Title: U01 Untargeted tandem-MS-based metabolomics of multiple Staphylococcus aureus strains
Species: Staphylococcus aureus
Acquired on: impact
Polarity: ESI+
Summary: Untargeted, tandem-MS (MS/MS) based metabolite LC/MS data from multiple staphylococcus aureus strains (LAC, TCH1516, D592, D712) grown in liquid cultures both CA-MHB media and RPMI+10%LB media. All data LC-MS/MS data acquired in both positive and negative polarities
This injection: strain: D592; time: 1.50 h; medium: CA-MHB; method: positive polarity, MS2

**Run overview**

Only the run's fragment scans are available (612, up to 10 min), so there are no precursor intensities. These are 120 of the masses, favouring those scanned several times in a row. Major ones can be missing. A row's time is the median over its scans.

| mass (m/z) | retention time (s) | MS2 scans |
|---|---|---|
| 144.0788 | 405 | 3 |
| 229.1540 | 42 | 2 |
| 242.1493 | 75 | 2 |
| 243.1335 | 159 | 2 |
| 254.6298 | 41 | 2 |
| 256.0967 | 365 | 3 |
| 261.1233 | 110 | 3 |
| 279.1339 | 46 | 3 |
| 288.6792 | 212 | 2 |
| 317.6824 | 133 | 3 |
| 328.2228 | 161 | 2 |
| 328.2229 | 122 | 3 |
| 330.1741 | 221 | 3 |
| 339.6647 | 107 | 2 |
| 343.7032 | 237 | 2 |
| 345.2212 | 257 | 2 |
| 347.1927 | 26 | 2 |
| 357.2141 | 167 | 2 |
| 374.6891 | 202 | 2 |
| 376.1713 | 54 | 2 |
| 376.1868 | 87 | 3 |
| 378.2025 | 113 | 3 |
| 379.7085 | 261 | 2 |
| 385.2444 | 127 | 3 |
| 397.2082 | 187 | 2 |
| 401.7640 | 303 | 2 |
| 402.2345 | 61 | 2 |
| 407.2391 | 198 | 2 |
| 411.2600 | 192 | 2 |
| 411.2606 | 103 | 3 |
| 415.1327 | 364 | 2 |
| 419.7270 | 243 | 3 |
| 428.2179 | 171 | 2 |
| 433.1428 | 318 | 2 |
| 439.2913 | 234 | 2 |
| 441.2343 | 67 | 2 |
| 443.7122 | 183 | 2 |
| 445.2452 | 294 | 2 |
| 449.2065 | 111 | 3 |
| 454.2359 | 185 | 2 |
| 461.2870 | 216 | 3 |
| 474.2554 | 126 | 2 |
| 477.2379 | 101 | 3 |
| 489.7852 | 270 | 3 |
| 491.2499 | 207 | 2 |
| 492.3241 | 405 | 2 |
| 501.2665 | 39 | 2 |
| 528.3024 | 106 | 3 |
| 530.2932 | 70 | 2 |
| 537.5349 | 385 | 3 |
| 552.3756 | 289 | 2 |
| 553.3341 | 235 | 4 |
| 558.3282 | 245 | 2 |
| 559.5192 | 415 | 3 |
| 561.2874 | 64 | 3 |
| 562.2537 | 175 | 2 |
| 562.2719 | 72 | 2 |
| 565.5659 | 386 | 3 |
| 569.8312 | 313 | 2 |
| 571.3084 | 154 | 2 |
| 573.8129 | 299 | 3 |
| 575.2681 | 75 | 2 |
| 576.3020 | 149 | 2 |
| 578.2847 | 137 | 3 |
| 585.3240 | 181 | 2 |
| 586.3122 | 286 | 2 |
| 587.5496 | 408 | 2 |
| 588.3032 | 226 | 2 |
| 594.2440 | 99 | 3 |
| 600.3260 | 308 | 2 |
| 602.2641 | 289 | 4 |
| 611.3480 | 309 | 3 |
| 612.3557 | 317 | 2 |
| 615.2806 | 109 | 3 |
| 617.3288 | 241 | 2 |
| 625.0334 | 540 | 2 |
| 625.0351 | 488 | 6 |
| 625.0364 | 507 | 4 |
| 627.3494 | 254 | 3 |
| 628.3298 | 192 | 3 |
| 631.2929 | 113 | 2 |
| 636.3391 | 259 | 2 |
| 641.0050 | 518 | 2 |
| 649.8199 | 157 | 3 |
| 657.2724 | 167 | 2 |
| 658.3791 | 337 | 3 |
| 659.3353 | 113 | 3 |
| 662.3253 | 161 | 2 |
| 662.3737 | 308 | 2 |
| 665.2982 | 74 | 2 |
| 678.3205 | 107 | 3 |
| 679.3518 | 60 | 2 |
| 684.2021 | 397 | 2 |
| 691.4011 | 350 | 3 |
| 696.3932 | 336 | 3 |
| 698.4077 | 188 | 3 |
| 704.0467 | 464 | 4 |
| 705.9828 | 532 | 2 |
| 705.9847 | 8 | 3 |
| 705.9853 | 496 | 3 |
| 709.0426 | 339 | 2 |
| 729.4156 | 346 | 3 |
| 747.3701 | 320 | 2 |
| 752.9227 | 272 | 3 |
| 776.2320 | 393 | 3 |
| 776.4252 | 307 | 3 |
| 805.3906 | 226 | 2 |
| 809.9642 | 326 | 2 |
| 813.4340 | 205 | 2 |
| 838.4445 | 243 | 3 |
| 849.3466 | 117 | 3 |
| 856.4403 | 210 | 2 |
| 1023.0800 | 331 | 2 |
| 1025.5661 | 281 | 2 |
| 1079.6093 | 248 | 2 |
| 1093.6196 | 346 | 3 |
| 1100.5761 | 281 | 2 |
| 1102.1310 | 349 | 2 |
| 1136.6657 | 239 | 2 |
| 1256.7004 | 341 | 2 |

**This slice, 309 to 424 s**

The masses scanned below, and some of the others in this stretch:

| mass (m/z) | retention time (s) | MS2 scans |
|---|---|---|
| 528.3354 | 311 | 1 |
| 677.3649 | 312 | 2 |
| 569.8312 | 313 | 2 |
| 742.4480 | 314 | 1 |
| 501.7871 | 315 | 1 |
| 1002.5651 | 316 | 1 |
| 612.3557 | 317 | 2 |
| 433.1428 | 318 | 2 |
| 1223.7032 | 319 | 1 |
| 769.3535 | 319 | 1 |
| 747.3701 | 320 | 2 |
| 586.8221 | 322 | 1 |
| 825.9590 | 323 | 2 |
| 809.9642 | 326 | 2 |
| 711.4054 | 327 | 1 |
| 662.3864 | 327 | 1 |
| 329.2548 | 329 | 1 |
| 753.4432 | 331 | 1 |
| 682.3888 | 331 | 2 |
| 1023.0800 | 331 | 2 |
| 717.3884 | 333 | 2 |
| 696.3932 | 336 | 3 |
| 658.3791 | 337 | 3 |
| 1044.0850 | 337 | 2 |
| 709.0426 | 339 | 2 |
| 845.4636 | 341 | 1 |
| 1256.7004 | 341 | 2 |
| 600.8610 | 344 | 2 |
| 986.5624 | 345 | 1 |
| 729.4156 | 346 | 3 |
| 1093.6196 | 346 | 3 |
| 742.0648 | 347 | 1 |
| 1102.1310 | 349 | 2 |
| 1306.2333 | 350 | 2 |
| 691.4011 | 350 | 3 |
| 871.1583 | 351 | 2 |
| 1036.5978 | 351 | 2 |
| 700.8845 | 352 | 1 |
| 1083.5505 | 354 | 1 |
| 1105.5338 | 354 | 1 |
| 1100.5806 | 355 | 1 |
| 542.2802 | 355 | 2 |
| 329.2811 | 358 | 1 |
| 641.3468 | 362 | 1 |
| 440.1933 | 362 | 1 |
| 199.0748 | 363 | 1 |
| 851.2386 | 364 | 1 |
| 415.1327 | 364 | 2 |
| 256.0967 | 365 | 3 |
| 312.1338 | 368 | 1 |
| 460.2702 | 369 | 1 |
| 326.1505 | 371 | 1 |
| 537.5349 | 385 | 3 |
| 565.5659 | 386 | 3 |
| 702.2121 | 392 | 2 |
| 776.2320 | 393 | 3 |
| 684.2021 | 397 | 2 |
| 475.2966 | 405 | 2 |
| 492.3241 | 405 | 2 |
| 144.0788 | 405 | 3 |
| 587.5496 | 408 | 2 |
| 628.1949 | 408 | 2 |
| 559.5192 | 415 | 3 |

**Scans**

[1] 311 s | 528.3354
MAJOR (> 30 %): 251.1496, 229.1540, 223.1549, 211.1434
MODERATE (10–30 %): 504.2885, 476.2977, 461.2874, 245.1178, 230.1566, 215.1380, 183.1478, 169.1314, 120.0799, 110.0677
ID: No annotation.

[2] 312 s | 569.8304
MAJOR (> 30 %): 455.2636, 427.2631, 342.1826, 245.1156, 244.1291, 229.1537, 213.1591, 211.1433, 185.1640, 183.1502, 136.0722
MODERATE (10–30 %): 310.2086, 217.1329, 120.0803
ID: Fragments with one fitting formula: 120.0803 C8H10N+.

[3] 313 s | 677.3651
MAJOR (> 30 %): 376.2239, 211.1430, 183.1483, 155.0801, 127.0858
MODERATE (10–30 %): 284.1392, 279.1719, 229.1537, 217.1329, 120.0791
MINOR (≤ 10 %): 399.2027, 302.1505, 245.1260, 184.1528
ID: C36H49N6O7+; most likely C36H48N6O7 as [M+H]+. No structure assigned. Likely class: Polypeptides.
Assigned peaks:
- 284.1392 = C16H18N3O2+
- 279.1719 = C20H23O+
- 229.1537 = C11H21N2O3+
- 217.1329 = C13H17N2O+
- 211.1430 = C11H19N2O2+
- 183.1483 = C10H19N2O+
- 155.0801 = C7H11N2O2+
- 127.0858 = C6H11N2O+
- 120.0791 = C8H10N+

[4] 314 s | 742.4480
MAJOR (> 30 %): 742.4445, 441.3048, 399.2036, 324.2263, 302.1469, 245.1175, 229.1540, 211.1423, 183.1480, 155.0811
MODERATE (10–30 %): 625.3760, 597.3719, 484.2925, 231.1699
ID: Tentatively CCC(C)C(NC(=O)C(NC(=O)C1CCCN1C(=O)C(Cc1ccccc1)NC(=O)C1CCCN1C(=O)CN)C(C)CC)C(=O)NC(C(=O)O)C(C)C or a related isomer (C38H59N7O8, [M+H]+). Likely class: Polypeptides.
Assigned peaks:
- 742.4445 = C38H60N7O8+ precursor
- 484.2925 = C26H38N5O4+
- 324.2263 = C17H30N3O3+
- 231.1699 = C11H23N2O3+
- 229.1540 = C11H21N2O3+
- 211.1423 = C11H19N2O2+
- 183.1480 = C10H19N2O+
- 155.0811 = C7H11N2O2+
Candidates for C38H59N7O8 [M+H]+, with the chance of each:
- CCC(C)C(NC(=O)C(NC(=O)C1CCCN1C(=O)C(Cc1ccccc1)NC(=O)C1CCCN1C(=O)CN)C(C)CC)C(=O)NC(C(=O)O)C(C)C: 0.23
- CCC(C)C(NC(=O)C1CCCN1C(=O)C(Cc1ccccc1)NC(=O)C1CCCN1C(=O)CN)C(=O)NC(CC(C)C)C(=O)NC(C(=O)O)C(C)C: 0.16
- other: 0.61

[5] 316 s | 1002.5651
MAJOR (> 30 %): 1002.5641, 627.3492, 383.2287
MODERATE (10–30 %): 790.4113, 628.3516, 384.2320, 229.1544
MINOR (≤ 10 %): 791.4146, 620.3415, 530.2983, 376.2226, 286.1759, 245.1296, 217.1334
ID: C52H76N9O11+; most likely C52H75N9O11 as [M+H]+. No structure assigned.
Assigned peaks:
- 1002.5641 = C52H76N9O11+ precursor
- 229.1544 = C11H21N2O3+
- 217.1334 = C13H17N2O+

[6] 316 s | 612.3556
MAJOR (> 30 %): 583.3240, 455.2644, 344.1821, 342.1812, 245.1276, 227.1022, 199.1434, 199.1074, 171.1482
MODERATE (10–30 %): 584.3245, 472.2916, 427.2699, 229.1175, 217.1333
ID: Not annotated.

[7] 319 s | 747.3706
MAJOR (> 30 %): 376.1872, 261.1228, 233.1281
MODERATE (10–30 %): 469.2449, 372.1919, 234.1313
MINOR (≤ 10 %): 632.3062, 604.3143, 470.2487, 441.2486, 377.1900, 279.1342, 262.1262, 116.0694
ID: C39H51N6O9+; most likely C39H50N6O9 as [M+H]+. No structure assigned. Likely class: Polypeptides.
Assigned peaks:
- 632.3062 = C34H42N5O7+
- 261.1228 = C14H17N2O3+
- 233.1281 = C13H17N2O2+
- 116.0694 = C5H10NO2+

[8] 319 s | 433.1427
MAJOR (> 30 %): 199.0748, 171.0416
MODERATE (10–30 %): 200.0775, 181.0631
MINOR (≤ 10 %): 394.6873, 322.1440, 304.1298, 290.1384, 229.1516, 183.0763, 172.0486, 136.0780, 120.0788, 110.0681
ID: [M+H]+ of C21H24N2O6S; best candidate, uncertain: CCOc1ccc2ccccc2c1C(=O)NC(C(=O)O)C1NC(C(=O)O)C(C)(C)S1.
Assigned peaks:
- 290.1384 = C16H20NO4+
- 171.0416 = C3H11N2O4S+
Candidates for C21H24N2O6S [M+H]+, with the chance of each:
- CCOc1ccc2ccccc2c1C(=O)NC(C(=O)O)C1NC(C(=O)O)C(C)(C)S1: 0.67
- other: 0.33

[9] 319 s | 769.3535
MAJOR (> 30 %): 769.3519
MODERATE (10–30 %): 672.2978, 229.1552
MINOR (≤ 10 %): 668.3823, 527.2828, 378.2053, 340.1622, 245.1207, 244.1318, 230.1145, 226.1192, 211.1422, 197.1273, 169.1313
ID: Appears at about the same time as scan 7, and the two masses fit one molecule, C39H50N6O9, as [M+H]+ there and [M+Na]+ here. So this ion is probably C39H50N6NaO9+.
Assigned peaks:
- 769.3519 = C39H50N6NaO9+ precursor
- 244.1318 = C15H18NO2+
- 197.1273 = C10H17N2O2+

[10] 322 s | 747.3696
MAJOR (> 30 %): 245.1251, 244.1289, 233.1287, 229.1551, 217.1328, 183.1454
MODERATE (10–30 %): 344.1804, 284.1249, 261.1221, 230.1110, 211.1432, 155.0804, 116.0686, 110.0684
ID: C39H51N6O9+; most likely C39H50N6O9 as [M+H]+. No structure assigned. This scan alone may not settle the call.
Assigned peaks:
- 344.1804 = C15H26N3O6+
- 261.1221 = C14H17N2O3+
- 244.1289 = C10H18N3O4+
- 233.1287 = C13H17N2O2+
- 229.1551 = C11H21N2O3+
- 217.1328 = C13H17N2O+
- 211.1432 = C11H19N2O2+
- 155.0804 = C7H11N2O2+

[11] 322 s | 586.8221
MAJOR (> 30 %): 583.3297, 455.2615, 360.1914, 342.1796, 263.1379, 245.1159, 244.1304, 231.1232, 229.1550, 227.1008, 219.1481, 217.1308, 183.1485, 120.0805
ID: Fragments with one fitting formula: 120.0805 C8H10N+.

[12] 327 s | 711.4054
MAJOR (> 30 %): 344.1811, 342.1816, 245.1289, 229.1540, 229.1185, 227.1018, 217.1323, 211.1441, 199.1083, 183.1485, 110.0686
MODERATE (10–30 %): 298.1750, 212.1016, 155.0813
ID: No annotation.

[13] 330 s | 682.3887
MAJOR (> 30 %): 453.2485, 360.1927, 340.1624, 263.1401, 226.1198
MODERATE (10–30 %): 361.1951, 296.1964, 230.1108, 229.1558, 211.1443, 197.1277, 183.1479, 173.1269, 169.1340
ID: Fragments with one fitting formula: 169.1340 C9H17N2O+.

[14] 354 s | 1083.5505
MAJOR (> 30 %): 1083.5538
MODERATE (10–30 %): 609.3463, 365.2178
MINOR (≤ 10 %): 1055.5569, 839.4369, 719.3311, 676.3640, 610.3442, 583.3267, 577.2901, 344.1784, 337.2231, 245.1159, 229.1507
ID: Neutral losses: CO to 1055.5569.

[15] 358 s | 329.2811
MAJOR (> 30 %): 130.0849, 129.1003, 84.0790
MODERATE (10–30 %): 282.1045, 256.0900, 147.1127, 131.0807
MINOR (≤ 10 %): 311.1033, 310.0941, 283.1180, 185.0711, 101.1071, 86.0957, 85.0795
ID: C18H37N2O3+; most likely C18H36N2O3 as [M+H]+. No structure assigned. Likely class: Carboxylic acids and derivatives.
Assigned peaks:
- 147.1127 = C6H15N2O2+
- 131.0807 = C5H11N2O2+
- 130.0849 = C6H12NO2+
- 129.1003 = C6H13N2O+
- 101.1071 = C5H13N2+
- 86.0957 = C5H12N+
- 84.0790 = C5H10N+
Candidates for C18H36N2O3 [M+H]+, with the chance of each:
- Lauroyl Lysine, CCCCCCCCCCCC(=O)NCCCCC(N)C(=O)O: 0.21
- Lys-C12:0, CCCCCCCCCCCC(=O)NC(CCCCN)C(=O)O: 0.09
- other: 0.70

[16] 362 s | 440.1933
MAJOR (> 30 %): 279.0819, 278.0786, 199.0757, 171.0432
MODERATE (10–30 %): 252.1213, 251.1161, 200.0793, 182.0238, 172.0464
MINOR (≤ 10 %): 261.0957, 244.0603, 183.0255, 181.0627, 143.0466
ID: C22H26N5O5+; most likely C22H25N5O5 as [M+H]+. No structure assigned. This scan alone may not settle the call.
Assigned peaks:
- 278.0786 = C17H12NO3+
- 261.0957 = C12H13N4O3+
- 251.1161 = C16H15N2O+
- 244.0603 = C13H10NO4+
- 199.0757 = C13H11O2+
- 171.0432 = C11H7O2+
Candidates for C22H25N5O5 [M+H]+, with the chance of each:
- CC(C)CC(NC(=O)c1cc2c(cn1)[nH]c1ccccc12)C(=O)NC(CC(N)=O)C(=O)O (in silico): 0.13
- other: 0.87

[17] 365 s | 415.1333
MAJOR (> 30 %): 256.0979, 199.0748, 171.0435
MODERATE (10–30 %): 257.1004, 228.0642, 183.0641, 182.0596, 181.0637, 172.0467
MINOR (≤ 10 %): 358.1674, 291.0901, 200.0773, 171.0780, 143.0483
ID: [M+H]+ of C21H22N2O5S. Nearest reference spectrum nafcillin, c1cccc2c(C(=O)NC3C(=O)N4C3SC(C)(C)C4C(=O)O)c(OCC)ccc12; the fit is partial, so an isomer is as likely. Compound class: Organic acids and derivatives > Carboxylic acids and derivatives.
Assigned peaks:
- 256.0979 = C12H18NO3S+
- 228.0642 = C13H10NO3+
- 183.0641 = C9H11O4+
- 182.0596 = C12H8NO+
- 143.0483 = C10H7O+

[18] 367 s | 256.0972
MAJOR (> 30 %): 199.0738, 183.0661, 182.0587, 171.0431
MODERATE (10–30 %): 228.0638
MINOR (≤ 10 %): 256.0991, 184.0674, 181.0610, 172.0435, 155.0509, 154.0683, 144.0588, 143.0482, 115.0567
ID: C15H14NO3+; most likely C15H13NO3 as [M+H]+. No structure assigned.
Assigned peaks:
- 228.0638 = C13H10NO3+
- 199.0738 = C13H11O2+
- 182.0587 = C12H8NO+
- 171.0431 = C11H7O2+
- 143.0482 = C10H7O+

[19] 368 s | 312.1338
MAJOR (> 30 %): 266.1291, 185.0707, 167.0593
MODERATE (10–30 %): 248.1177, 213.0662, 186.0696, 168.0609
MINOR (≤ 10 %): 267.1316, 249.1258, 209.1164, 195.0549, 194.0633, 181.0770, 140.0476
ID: [M+H]+ of C17H17N3O3; best candidate, uncertain: CC(C)C(NC(=O)c1cc2c(cn1)[nH]c1ccccc12)C(=O)O.
Assigned peaks:
- 266.1291 = C16H16N3O+
- 248.1177 = C16H14N3+
- 213.0662 = C12H9N2O2+
- 195.0549 = C12H7N2O+
- 185.0707 = C11H9N2O+
- 167.0593 = C11H7N2+
- 140.0476 = C10H6N+
Candidates for C17H17N3O3 [M+H]+, with the chance of each:
- CC(C)C(NC(=O)c1cc2c(cn1)[nH]c1ccccc12)C(=O)O: 0.58
- CC(C)C(NC(=O)c1nccc2c1[nH]c1ccccc12)C(=O)O (in silico): 0.05
- other: 0.37

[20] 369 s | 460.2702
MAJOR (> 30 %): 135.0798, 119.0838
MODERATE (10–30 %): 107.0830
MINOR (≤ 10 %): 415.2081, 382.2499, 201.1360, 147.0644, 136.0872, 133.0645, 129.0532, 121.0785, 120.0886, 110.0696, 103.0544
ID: Ion formula C26H38NO6+; adduct and structure open. This scan alone may not settle the call.
Assigned peaks:
- 415.2081 = C24H31O6+
- 135.0798 = C9H11O+
- 133.0645 = C9H9O+
- 129.0532 = C6H9O3+
- 119.0838 = C9H11+
- 103.0544 = C8H7+

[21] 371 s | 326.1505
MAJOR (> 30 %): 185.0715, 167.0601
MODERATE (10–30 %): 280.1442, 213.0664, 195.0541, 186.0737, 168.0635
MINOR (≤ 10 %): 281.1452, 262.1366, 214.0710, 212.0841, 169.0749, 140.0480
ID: Tentatively CC(C)CC(NC(=O)c1cc2c(cn1)[nH]c1ccccc12)C(=O)O or a related isomer (C18H19N3O3, [M+H]+). Likely class: Carboxylic acids and derivatives.
Assigned peaks:
- 280.1442 = C17H18N3O+
- 213.0664 = C12H9N2O2+
- 195.0541 = C12H7N2O+
- 185.0715 = C11H9N2O+
- 167.0601 = C11H7N2+
- 140.0480 = C10H6N+

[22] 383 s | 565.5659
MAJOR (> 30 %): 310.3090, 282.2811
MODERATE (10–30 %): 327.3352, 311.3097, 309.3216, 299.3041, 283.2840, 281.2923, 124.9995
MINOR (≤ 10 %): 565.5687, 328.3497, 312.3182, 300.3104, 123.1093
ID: Ion formula C36H73N2O2+; adduct and structure open. This scan alone may not settle the call.

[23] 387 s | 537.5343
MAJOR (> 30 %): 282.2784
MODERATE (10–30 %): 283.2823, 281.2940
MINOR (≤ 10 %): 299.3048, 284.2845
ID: Tentatively N-[2-(hexadecanoylamino)ethyl]hexadecanamide, CCCCCCCCCCCCCCCC(=O)NCCNC(=O)CCCCCCCCCCCCCCC or a related isomer (C34H68N2O2, [M+H]+). Likely class: Fatty Acyls.
Assigned peaks:
- 299.3048 = C18H39N2O+
- 282.2784 = C18H36NO+
- 281.2940 = C18H37N2+

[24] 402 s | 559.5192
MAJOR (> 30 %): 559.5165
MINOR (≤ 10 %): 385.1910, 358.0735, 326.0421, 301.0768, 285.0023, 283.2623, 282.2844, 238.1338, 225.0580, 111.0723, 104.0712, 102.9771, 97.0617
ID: Ion formula probably C34H68N2NaO2+. This ion alone may not settle the call.

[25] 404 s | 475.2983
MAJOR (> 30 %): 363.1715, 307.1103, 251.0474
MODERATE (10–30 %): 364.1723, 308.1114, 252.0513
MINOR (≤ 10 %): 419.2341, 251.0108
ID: C28H44O4P+; most likely C28H43O4P as [M+H]+. No structure assigned.

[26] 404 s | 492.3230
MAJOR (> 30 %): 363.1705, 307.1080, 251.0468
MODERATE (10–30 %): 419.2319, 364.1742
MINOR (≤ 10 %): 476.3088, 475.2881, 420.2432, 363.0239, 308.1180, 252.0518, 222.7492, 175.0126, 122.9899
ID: Elutes with scan 25, and together they fit one molecule, C28H43O4P, as [M+H]+ there and [M+NH4]+ here. [M+NH4]+ of C28H43O4P; best candidate, uncertain: bis(2,4-ditert-butylphenyl) hydrogen phosphate, CC(C)(C)c1ccc(OP(=O)(O)Oc2ccc(C(C)(C)C)cc2C(C)(C)C)c(C(C)(C)C)c1. Likely class: Organic phosphoric acids and derivatives.
Assigned peaks:
- 419.2319 = C24H36O4P+
- 363.1705 = C20H28O4P+
- 307.1080 = C16H20O4P+
Candidates for C28H43O4P [M+NH4]+, with the chance of each:
- bis(2,4-ditert-butylphenyl) hydrogen phosphate, CC(C)(C)c1ccc(OP(=O)(O)Oc2ccc(C(C)(C)C)cc2C(C)(C)C)c(C(C)(C)C)c1: 0.63
- bis(2,6-ditert-butylphenyl) hydrogen phosphate, CC(C)(C)c1cccc(C(C)(C)C)c1OP(=O)(O)Oc1c(C(C)(C)C)cccc1C(C)(C)C: 0.04
- bis(3,5-ditert-butylphenyl) hydrogen phosphate, CC(C)(C)c1cc(OP(=O)(O)Oc2cc(C(C)(C)C)cc(C(C)(C)C)c2)cc(C(C)(C)C)c1: 0.03
- other: 0.30

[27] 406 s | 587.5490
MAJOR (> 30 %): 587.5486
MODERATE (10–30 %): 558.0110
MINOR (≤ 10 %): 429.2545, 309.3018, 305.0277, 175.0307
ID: Ion formula C36H72N2NaO2+; adduct and structure open. This ion alone may not settle the call.

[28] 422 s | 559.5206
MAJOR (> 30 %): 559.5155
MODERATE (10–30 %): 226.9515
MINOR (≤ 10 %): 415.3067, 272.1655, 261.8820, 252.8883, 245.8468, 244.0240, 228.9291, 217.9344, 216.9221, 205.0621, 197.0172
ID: Ion formula probably C34H68N2NaO2+. This ion alone may not settle the call.

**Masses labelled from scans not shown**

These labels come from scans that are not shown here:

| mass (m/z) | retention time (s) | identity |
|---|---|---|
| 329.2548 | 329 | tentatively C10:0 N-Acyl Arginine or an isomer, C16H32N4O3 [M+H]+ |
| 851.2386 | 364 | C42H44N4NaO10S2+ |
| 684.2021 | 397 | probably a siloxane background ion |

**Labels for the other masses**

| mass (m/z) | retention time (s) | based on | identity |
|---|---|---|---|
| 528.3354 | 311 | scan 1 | unlabelled |
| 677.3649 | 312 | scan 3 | probably C36H48N6O7 [M+H]+ |
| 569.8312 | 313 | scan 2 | unlabelled |
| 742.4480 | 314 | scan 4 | tentatively CCC(C)C(NC(=O)C(NC(=O)C1CCCN1C(=O)C(Cc1ccccc1)NC(=O)C1CCCN1C(=O)CN)C(C)CC)C(=O)NC(C(=O)O)C(C)C or an isomer, C38H59N7O8 [M+H]+ |
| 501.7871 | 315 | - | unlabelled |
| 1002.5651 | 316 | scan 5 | probably C52H75N9O11 [M+H]+ |
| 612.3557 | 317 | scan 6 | unlabelled |
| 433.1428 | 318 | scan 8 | tentatively CCOc1ccc2ccccc2c1C(=O)NC(C(=O)O)C1NC(C(=O)O)C(C)(C)S1, C21H24N2O6S [M+H]+ |
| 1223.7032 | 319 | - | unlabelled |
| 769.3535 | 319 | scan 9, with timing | probably [M+Na]+ of the molecule that gives 747.3701 (C39H50N6O9) |
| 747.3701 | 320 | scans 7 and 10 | probably C39H50N6O9 [M+H]+ |
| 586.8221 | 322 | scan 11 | unlabelled |
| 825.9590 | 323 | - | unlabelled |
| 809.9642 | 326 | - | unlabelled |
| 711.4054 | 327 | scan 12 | unlabelled |
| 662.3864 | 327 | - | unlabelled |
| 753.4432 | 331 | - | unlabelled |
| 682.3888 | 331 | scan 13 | unlabelled |
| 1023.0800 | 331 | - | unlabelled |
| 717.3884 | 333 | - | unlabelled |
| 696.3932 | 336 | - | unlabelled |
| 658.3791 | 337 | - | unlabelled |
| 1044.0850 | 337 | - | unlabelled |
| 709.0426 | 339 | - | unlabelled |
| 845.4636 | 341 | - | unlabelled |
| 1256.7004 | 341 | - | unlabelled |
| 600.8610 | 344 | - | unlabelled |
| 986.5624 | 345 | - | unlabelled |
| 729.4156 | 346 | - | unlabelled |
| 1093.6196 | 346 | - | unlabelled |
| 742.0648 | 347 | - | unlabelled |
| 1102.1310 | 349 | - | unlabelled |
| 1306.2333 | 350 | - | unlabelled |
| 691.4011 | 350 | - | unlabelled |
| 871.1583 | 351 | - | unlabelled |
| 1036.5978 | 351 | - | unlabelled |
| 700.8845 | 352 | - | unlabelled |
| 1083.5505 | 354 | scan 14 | unlabelled |
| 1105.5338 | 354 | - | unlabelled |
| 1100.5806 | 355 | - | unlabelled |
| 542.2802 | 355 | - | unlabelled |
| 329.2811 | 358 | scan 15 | probably C18H36N2O3 [M+H]+ |
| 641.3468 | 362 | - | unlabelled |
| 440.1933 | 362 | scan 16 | probably C22H25N5O5 [M+H]+ |
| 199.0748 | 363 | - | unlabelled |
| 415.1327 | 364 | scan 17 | tentatively nafcillin or an isomer, C21H22N2O5S [M+H]+ |
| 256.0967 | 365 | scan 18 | probably C15H13NO3 [M+H]+ |
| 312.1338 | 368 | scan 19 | tentatively CC(C)C(NC(=O)c1cc2c(cn1)[nH]c1ccccc12)C(=O)O, C17H17N3O3 [M+H]+ |
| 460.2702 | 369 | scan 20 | probably C26H38NO6+ |
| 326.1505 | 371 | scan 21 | tentatively CC(C)CC(NC(=O)c1cc2c(cn1)[nH]c1ccccc12)C(=O)O or an isomer, C18H19N3O3 [M+H]+ |
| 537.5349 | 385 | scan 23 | tentatively N-[2-(hexadecanoylamino)ethyl]hexadecanamide or an isomer, C34H68N2O2 [M+H]+, usually a lab contaminant |
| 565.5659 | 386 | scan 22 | probably C36H73N2O2+ |
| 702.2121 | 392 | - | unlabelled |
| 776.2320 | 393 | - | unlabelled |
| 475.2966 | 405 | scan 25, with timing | probably [M+H]+ of the molecule that gives 492.3241 (C28H43O4P), usually a lab contaminant |
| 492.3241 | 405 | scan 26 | tentatively bis(2,4-ditert-butylphenyl) hydrogen phosphate, C28H43O4P [M+NH4]+, usually a lab contaminant |
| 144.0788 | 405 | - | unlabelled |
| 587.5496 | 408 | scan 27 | probably C36H72N2NaO2+ |
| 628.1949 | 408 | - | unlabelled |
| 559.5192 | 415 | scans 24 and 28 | tentatively C34H68N2NaO2+ |

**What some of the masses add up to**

- At 320 s, 2 masses probably come from one molecule, C39H50N6O9: 747.3701 [M+H]+ and 769.3535 [M+Na]+.
- At 405 s, 2 masses probably come from one molecule, tentatively bis(2,4-ditert-butylphenyl) hydrogen phosphate (C28H43O4P), usually a lab contaminant: 492.3241 [M+NH4]+ and 475.2966 [M+H]+.